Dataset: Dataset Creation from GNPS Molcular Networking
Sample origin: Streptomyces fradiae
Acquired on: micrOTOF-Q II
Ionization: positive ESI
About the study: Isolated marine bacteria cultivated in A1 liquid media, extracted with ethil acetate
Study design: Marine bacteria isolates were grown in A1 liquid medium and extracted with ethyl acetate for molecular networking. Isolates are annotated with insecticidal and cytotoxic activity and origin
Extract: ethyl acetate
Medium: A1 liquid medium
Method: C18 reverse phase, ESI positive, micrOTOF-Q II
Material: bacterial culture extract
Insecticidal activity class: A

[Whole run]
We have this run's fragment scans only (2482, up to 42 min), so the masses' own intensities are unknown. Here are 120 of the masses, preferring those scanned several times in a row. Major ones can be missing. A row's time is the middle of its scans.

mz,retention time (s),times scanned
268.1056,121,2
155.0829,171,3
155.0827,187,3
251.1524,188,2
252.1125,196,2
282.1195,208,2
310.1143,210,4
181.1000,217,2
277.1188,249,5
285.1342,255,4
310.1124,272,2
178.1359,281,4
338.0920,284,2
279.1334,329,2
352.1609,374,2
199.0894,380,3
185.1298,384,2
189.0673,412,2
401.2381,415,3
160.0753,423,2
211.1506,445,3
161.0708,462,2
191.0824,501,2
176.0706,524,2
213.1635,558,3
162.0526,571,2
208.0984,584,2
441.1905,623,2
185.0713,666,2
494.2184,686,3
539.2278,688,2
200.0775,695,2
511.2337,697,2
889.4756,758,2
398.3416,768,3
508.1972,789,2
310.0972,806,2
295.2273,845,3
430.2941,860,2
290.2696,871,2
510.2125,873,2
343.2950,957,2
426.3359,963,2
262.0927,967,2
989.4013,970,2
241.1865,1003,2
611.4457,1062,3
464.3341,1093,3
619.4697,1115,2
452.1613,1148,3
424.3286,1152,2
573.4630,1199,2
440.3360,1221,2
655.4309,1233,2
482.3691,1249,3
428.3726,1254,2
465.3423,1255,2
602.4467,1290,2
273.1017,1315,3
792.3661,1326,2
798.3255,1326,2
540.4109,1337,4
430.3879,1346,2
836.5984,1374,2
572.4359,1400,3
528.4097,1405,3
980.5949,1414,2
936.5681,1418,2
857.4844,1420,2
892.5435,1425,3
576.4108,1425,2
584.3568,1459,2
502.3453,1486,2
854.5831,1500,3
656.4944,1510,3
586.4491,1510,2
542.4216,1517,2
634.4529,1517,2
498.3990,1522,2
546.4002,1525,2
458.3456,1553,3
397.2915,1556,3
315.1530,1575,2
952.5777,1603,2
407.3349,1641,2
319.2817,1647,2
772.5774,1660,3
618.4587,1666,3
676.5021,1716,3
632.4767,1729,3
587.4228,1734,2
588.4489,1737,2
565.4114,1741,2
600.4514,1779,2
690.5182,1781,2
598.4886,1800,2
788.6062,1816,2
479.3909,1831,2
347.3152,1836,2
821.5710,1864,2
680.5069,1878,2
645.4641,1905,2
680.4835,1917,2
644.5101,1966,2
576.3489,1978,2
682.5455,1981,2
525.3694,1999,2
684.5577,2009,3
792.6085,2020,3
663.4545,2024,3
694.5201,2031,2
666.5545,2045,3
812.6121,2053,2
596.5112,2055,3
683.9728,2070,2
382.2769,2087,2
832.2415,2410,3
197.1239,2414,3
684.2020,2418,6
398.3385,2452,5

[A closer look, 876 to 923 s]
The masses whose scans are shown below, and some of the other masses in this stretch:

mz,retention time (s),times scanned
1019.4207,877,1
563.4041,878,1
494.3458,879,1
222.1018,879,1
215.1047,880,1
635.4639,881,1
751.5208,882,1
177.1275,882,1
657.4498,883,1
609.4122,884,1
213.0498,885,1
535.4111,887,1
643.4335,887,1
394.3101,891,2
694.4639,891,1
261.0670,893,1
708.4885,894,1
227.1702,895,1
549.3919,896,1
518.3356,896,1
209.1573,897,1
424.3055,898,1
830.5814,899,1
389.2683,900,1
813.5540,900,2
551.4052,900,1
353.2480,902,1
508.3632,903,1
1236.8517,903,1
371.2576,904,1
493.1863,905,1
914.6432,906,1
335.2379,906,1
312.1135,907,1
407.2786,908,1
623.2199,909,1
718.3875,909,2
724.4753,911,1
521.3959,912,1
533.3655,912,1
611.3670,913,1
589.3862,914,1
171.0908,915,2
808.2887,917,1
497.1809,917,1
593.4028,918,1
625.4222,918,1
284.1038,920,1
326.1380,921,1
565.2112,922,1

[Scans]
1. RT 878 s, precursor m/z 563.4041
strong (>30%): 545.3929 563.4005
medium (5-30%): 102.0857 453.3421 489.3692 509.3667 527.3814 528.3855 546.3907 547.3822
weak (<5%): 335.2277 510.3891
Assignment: Losses from the precursor: H2O to 545.3929, 2 H2O to 527.3814.

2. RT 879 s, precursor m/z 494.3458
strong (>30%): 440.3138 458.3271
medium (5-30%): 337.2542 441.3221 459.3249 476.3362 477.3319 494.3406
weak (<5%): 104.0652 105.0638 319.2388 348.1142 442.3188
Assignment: C28H48NO6+; most likely C28H47NO6 as [M+H]+. No structure assigned.
Annotated peaks:
494.3406 C28H48NO6+ (precursor)
476.3362 C28H46NO5+
458.3271 C28H44NO4+
440.3138 C28H42NO3+
337.2542 C17H37O6+
Possible structures for C28H47NO6 [M+H]+ (probability):
0.21 CCOC(=O)CNC(=O)CCC(C)C1CCC2C3C(O)CC4CC(O)CCC4(C)C3CC(O)C12C
0.79 other

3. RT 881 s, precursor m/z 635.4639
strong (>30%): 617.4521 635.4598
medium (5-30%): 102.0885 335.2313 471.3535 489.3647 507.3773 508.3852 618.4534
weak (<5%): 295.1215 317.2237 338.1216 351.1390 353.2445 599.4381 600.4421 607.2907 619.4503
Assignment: Ranked ion formulas (unconfirmed): C36H63N2O7+ 0.71. Top candidate: [M+H]+ of C36H62N2O7. Assuming C36H63N2O7+: fragment formulas: 617.4521 C36H61N2O6+, 599.4381 C36H59N2O5+, 471.3535 C29H47N2O3+, 353.2445 C19H33N2O4+, 351.1390 C18H23O7+, 338.1216 C16H20NO7+, 335.2313 C19H31N2O3+. Losses from the precursor: H2O to 617.4521.

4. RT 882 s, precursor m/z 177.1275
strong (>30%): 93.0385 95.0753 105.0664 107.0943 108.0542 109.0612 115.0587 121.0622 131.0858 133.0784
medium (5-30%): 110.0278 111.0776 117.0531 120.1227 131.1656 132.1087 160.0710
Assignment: Losses from the precursor: C2H6O to 131.0858.

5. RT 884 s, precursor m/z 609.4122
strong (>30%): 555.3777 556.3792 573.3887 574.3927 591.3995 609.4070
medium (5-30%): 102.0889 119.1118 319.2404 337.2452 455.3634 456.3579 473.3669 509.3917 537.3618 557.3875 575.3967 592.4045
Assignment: Ranked ion formulas (unconfirmed): C33H57N2O8+ 0.74. Top candidate: [M+H]+ of C33H56N2O8. Assuming C33H57N2O8+: assigned ions: 591.3995 C33H55N2O7+, 573.3887 C33H53N2O6+, 555.3777 C33H51N2O5+, 537.3618 C33H49N2O4+, 509.3917 C29H53N2O5+, 473.3669 C29H49N2O3+, 455.3634 C29H47N2O2+, 337.2452 C19H33N2O3+, 319.2404 C24H31+. Losses from the precursor: H2O to 591.3995, 2 H2O to 573.3887, 3 H2O to 555.3777.

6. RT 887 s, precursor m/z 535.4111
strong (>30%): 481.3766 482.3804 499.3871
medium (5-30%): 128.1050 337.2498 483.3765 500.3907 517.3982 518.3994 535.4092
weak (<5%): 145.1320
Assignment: C31H55N2O5+; most likely C31H54N2O5 as [M+H]+. No structure assigned.
Annotated peaks:
535.4092 C31H55N2O5+ (precursor)
517.3982 C31H53N2O4+
499.3871 C31H51N2O3+
483.3765 C27H51N2O5+
481.3766 C31H49N2O2+
337.2498 C19H33N2O3+
145.1320 C7H17N2O+
128.1050 C7H14NO+
Possible structures for C31H54N2O5 [M+H]+ (probability):
0.10 N-acetyl-cadaverine-CA, CC(=O)NCCCCCNC(=O)CCC(C)C1CCC2C3C(O)CC4CC(O)CCC4(C)C3CC(O)C12C (in silico)
0.04 CC(=O)NCCCCCNC(=O)CCC(C)C1CCC2C3C(O)C(O)C4CC(O)CCC4(C)C3CCC12C (in silico)
0.86 other

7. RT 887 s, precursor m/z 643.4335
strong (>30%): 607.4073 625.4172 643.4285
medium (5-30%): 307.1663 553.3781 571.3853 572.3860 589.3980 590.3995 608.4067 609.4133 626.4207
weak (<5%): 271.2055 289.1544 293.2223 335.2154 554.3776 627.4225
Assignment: Losses from the precursor: H2O to 625.4172, 2 H2O to 607.4073, 3 H2O to 589.3980.

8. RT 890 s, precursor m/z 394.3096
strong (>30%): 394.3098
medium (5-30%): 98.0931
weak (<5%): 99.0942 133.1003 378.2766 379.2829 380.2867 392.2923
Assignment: C27H40NO+; most likely C27H39NO as [M+H]+. No structure assigned.

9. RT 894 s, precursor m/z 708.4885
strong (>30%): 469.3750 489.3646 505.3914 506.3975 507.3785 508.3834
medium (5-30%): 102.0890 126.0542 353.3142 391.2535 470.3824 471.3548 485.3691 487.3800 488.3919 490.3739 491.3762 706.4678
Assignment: Ranked ion formulas (unconfirmed): C36H70NO12+ 0.15.

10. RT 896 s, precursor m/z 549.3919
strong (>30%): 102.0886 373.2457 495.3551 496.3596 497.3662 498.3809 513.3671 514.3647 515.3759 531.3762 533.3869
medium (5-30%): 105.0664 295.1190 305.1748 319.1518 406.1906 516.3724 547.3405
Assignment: Losses from the precursor: H2O to 531.3762, 2 H2O to 513.3671, 3 H2O to 495.3551.

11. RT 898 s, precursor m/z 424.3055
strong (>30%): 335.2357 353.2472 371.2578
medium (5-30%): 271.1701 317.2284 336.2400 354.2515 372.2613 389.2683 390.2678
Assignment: [M+NH4]+ of C24H38O5; best candidate, uncertain: 7-Ketodeoxycholic acid, CC(CCC(=O)O)C1CCC2C3C(=O)CC4CC(O)CCC4(C)C3CC(O)C12C.
Annotated peaks:
389.2683 C24H37O4+
371.2578 C24H35O3+
353.2472 C24H33O2+
335.2357 C24H31O+
317.2284 C17H33O5+
Possible structures for C24H38O5 [M+NH4]+ (probability):
0.63 7-Ketodeoxycholic acid, CC(CCC(=O)O)C1CCC2C3C(=O)CC4CC(O)CCC4(C)C3CC(O)C12C
0.37 other

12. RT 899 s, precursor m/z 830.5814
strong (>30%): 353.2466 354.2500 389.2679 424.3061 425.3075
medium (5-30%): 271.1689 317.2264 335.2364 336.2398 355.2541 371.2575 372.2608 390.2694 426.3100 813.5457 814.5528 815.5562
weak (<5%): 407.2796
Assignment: Elutes with scan 11, and the two masses fit one molecule, C24H38O5, as [M+NH4]+ there and [2M+NH4]+ here. So this ion is probably C48H80NO10+.
Annotated peaks:
813.5457 C48H77O10+
424.3061 C24H42NO5+
407.2796 C24H39O5+
389.2679 C24H37O4+
371.2575 C24H35O3+
354.2500 C16H36NO7+
353.2466 C24H33O2+
336.2398 C16H34NO6+
335.2364 C24H31O+
317.2264 C24H29+
271.1689 C18H23O2+

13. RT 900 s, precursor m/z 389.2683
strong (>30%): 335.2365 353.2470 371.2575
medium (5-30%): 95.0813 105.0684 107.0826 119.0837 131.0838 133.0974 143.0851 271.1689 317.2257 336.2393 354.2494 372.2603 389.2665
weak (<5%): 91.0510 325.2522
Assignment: Appears at about the same time as scan 11, and the two masses fit one molecule, C24H38O5, as [M+NH4]+ there and [M+H-H2O]+ here. The ion is then C24H37O4+.
Annotated peaks:
389.2665 C24H37O4+ (precursor)
371.2575 C24H35O3+
353.2470 C24H33O2+
335.2365 C24H31O+
325.2522 C23H33O+
317.2257 C24H29+
271.1689 C18H23O2+
143.0851 C11H11+
131.0838 C10H11+
119.0837 C9H11+
105.0684 C8H9+

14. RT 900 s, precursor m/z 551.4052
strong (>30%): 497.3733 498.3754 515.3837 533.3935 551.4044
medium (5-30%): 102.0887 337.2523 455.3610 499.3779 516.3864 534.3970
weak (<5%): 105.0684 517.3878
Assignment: C31H55N2O6+; most likely C31H54N2O6 as [M+H]+. No structure assigned.
Annotated peaks:
551.4044 C31H55N2O6+ (precursor)
533.3935 C31H53N2O5+
515.3837 C31H51N2O4+
497.3733 C31H49N2O3+
455.3610 C29H47N2O2+
105.0684 C8H9+
Possible structures for C31H54N2O6 [M+H]+ (probability):
0.49 Murecholamide, CC(=O)N(O)CCCCCNC(=O)CCC(C)C1CCC2C3C(O)CC4CC(O)CCC4(C)C3CC(O)C12C
0.51 other

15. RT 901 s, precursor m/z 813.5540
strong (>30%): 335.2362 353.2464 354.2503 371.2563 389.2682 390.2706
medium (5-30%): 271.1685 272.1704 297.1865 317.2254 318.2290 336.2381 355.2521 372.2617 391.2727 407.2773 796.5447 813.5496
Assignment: Elutes with scan 11, and together they fit one molecule, C24H38O5, as [M+NH4]+ there and [2M+H]+ here. So this ion is probably C48H77O10+.
Annotated peaks:
813.5496 C48H77O10+ (precursor)
407.2773 C24H39O5+
389.2682 C24H37O4+
371.2563 C24H35O3+
353.2464 C24H33O2+
335.2362 C24H31O+
317.2254 C24H29+
271.1685 C18H23O2+

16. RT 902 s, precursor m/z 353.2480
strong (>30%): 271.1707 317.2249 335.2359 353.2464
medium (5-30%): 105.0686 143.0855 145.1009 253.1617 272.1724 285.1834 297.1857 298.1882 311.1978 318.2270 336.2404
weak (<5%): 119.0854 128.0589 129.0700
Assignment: The ion is C24H33O2+.
Annotated peaks:
353.2464 C24H33O2+ (precursor)
335.2359 C24H31O+
317.2249 C24H29+
311.1978 C21H27O2+
297.1857 C20H25O2+
285.1834 C19H25O2+
271.1707 C18H23O2+
145.1009 C11H13+
143.0855 C11H11+
129.0700 C10H9+
119.0854 C9H11+
105.0686 C8H9+

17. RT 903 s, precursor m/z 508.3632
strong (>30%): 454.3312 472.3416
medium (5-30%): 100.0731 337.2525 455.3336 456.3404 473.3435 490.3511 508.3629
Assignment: Likely Val-CA, CC(C)C(NC(=O)CCC(C)C1CCC2C3C(O)CC4CC(O)CCC4(C)C3CC(O)C12C)C(=O)O or a close isomer (C29H49NO6, [M+H]+).
Annotated peaks:
508.3629 C29H50NO6+ (precursor)
490.3511 C29H48NO5+
472.3416 C29H46NO4+
454.3312 C29H44NO3+

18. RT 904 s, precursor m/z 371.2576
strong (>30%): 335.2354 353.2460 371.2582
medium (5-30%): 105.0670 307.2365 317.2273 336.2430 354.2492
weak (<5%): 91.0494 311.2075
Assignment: The ion is C24H35O3+. Class: Steroids and steroid derivatives. Possibly formed in the source.
Annotated peaks:
371.2582 C24H35O3+ (precursor)
353.2460 C24H33O2+
335.2354 C24H31O+
317.2273 C24H29+

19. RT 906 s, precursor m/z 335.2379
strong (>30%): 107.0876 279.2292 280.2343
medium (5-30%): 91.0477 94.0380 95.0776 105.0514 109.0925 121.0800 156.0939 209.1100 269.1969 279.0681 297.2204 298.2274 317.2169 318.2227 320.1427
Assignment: Ion formula probably C24H31O+. This ion alone may not settle the call. Some main peaks are unassigned, so the spectrum may be mixed.

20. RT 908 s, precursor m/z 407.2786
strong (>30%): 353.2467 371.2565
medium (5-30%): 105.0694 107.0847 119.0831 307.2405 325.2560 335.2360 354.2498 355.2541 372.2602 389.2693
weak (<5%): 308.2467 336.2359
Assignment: [M+H]+ of C24H38O5; best candidate, uncertain: 3-alpha-7-beta-12-keto, CC(CCC(=O)O)C1CCC2C3C(O)CC4CC(O)CCC4(C)C3CC(=O)C12C.
Annotated peaks:
389.2693 C24H37O4+
371.2565 C24H35O3+
353.2467 C24H33O2+
335.2360 C24H31O+
307.2405 C23H31+
119.0831 C9H11+
107.0847 C8H11+
105.0694 C8H9+
Possible structures for C24H38O5 [M+H]+ (probability):
0.52 3-alpha-7-beta-12-keto, CC(CCC(=O)O)C1CCC2C3C(O)CC4CC(O)CCC4(C)C3CC(=O)C12C
0.04 3alpha,12beta-Dihydroxy-11-oxo-5beta-cholan-24-oic Acid, CC(CCC(=O)O)C1CCC2C3CCC4CC(O)CCC4(C)C3C(=O)C(O)C12C
0.03 3alpha,9alpha-Dihydroxy-11-oxo-5beta-cholan-24-oic Acid, CC(CCC(=O)O)C1CCC2C3CCC4CC(O)CCC4(C)C3(O)C(=O)CC12C
0.03 CC(CCC(=O)O)C1CCC2C3C(O)C(=O)C4CC(O)CCC4(C)C3CCC12C
0.38 other

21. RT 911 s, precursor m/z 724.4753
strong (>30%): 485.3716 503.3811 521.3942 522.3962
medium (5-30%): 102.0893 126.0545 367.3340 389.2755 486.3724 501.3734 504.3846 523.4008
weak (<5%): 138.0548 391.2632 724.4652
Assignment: Ranked ion formulas (unconfirmed): C50H62NO3+ 0.09. Losses from the precursor: C8H13NO5 to 521.3942.

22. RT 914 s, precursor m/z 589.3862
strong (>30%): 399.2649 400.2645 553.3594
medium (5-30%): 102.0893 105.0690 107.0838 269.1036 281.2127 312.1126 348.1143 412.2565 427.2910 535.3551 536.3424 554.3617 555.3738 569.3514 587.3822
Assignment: Losses from the precursor: 2 H2O to 553.3594, 3 H2O to 535.3551.

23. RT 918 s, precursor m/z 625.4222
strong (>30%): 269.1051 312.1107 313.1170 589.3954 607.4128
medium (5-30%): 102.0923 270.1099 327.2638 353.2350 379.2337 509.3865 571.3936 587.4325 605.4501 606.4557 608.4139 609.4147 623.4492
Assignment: Ranked ion formulas (unconfirmed): C37H57N2O6+ 0.21. Losses from the precursor: H2O to 607.4128, 2 H2O to 589.3954.

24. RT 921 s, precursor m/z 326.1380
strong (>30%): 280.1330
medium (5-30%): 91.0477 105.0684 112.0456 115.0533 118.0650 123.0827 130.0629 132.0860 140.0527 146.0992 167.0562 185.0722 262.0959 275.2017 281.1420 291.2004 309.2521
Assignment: C19H20NO4+; most likely C19H19NO4 as [M+H]+. No structure assigned.
Annotated peaks:
280.1330 C18H18NO2+
130.0629 C9H8N+
118.0650 C8H8N+
115.0533 C9H7+
105.0684 C8H9+

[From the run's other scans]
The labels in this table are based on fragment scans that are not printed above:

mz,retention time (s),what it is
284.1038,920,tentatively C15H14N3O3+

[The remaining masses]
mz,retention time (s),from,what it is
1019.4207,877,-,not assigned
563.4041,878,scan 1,not assigned
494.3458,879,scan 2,probably C28H47NO6 [M+H]+
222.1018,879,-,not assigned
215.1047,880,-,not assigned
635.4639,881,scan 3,not assigned
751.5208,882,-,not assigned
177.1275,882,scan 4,not assigned
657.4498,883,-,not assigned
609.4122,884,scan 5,not assigned
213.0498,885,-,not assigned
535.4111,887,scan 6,probably C31H54N2O5 [M+H]+
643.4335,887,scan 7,not assigned
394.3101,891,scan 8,probably C27H39NO [M+H]+
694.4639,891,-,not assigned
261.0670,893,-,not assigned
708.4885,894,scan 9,not assigned
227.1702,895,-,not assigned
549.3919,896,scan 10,not assigned
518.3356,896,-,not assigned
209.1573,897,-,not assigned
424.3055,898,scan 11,"tentatively 7-Ketodeoxycholic acid, C24H38O5 [M+NH4]+"
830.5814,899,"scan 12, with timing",probably [2M+NH4]+ of the molecule that gives 424.3055 (tentatively 7-Ketodeoxycholic acid)
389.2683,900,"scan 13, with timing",probably [M+H-H2O]+ of the molecule that gives 424.3055 (tentatively 7-Ketodeoxycholic acid)
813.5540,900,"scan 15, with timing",probably [2M+H]+ of the molecule that gives 424.3055 (tentatively 7-Ketodeoxycholic acid)
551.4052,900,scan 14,probably C31H54N2O6 [M+H]+
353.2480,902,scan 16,C24H33O2+
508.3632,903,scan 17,"likely Val-CA or an isomer, C29H49NO6 [M+H]+"
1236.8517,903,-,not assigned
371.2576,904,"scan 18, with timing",probably [M+H-2H2O]+ of the molecule that gives 407.2786 (tentatively 3-alpha-7-beta-12-keto)
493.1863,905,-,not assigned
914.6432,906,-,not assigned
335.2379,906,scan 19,tentatively C24H31O+ (the spectrum may be mixed)
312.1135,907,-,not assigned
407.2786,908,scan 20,"tentatively 3-alpha-7-beta-12-keto, C24H38O5 [M+H]+"
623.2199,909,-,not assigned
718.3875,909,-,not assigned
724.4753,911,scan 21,not assigned
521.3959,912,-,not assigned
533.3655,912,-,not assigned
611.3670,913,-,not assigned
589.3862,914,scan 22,not assigned
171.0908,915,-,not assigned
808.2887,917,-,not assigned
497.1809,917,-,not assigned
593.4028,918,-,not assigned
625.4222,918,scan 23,not assigned
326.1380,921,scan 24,probably C19H19NO4 [M+H]+
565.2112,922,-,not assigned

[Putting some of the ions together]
- At 898 s, 4 masses probably come from one molecule, tentatively 7-Ketodeoxycholic acid (C24H38O5): 424.3055 [M+NH4]+, 389.2683 [M+H-H2O]+, 813.5540 [2M+H]+ and 830.5814 [2M+NH4]+.
- At 908 s, 2 masses probably come from one molecule, tentatively 3-alpha-7-beta-12-keto (C24H38O5): 407.2786 [M+H]+ and 371.2576 [M+H-2H2O]+.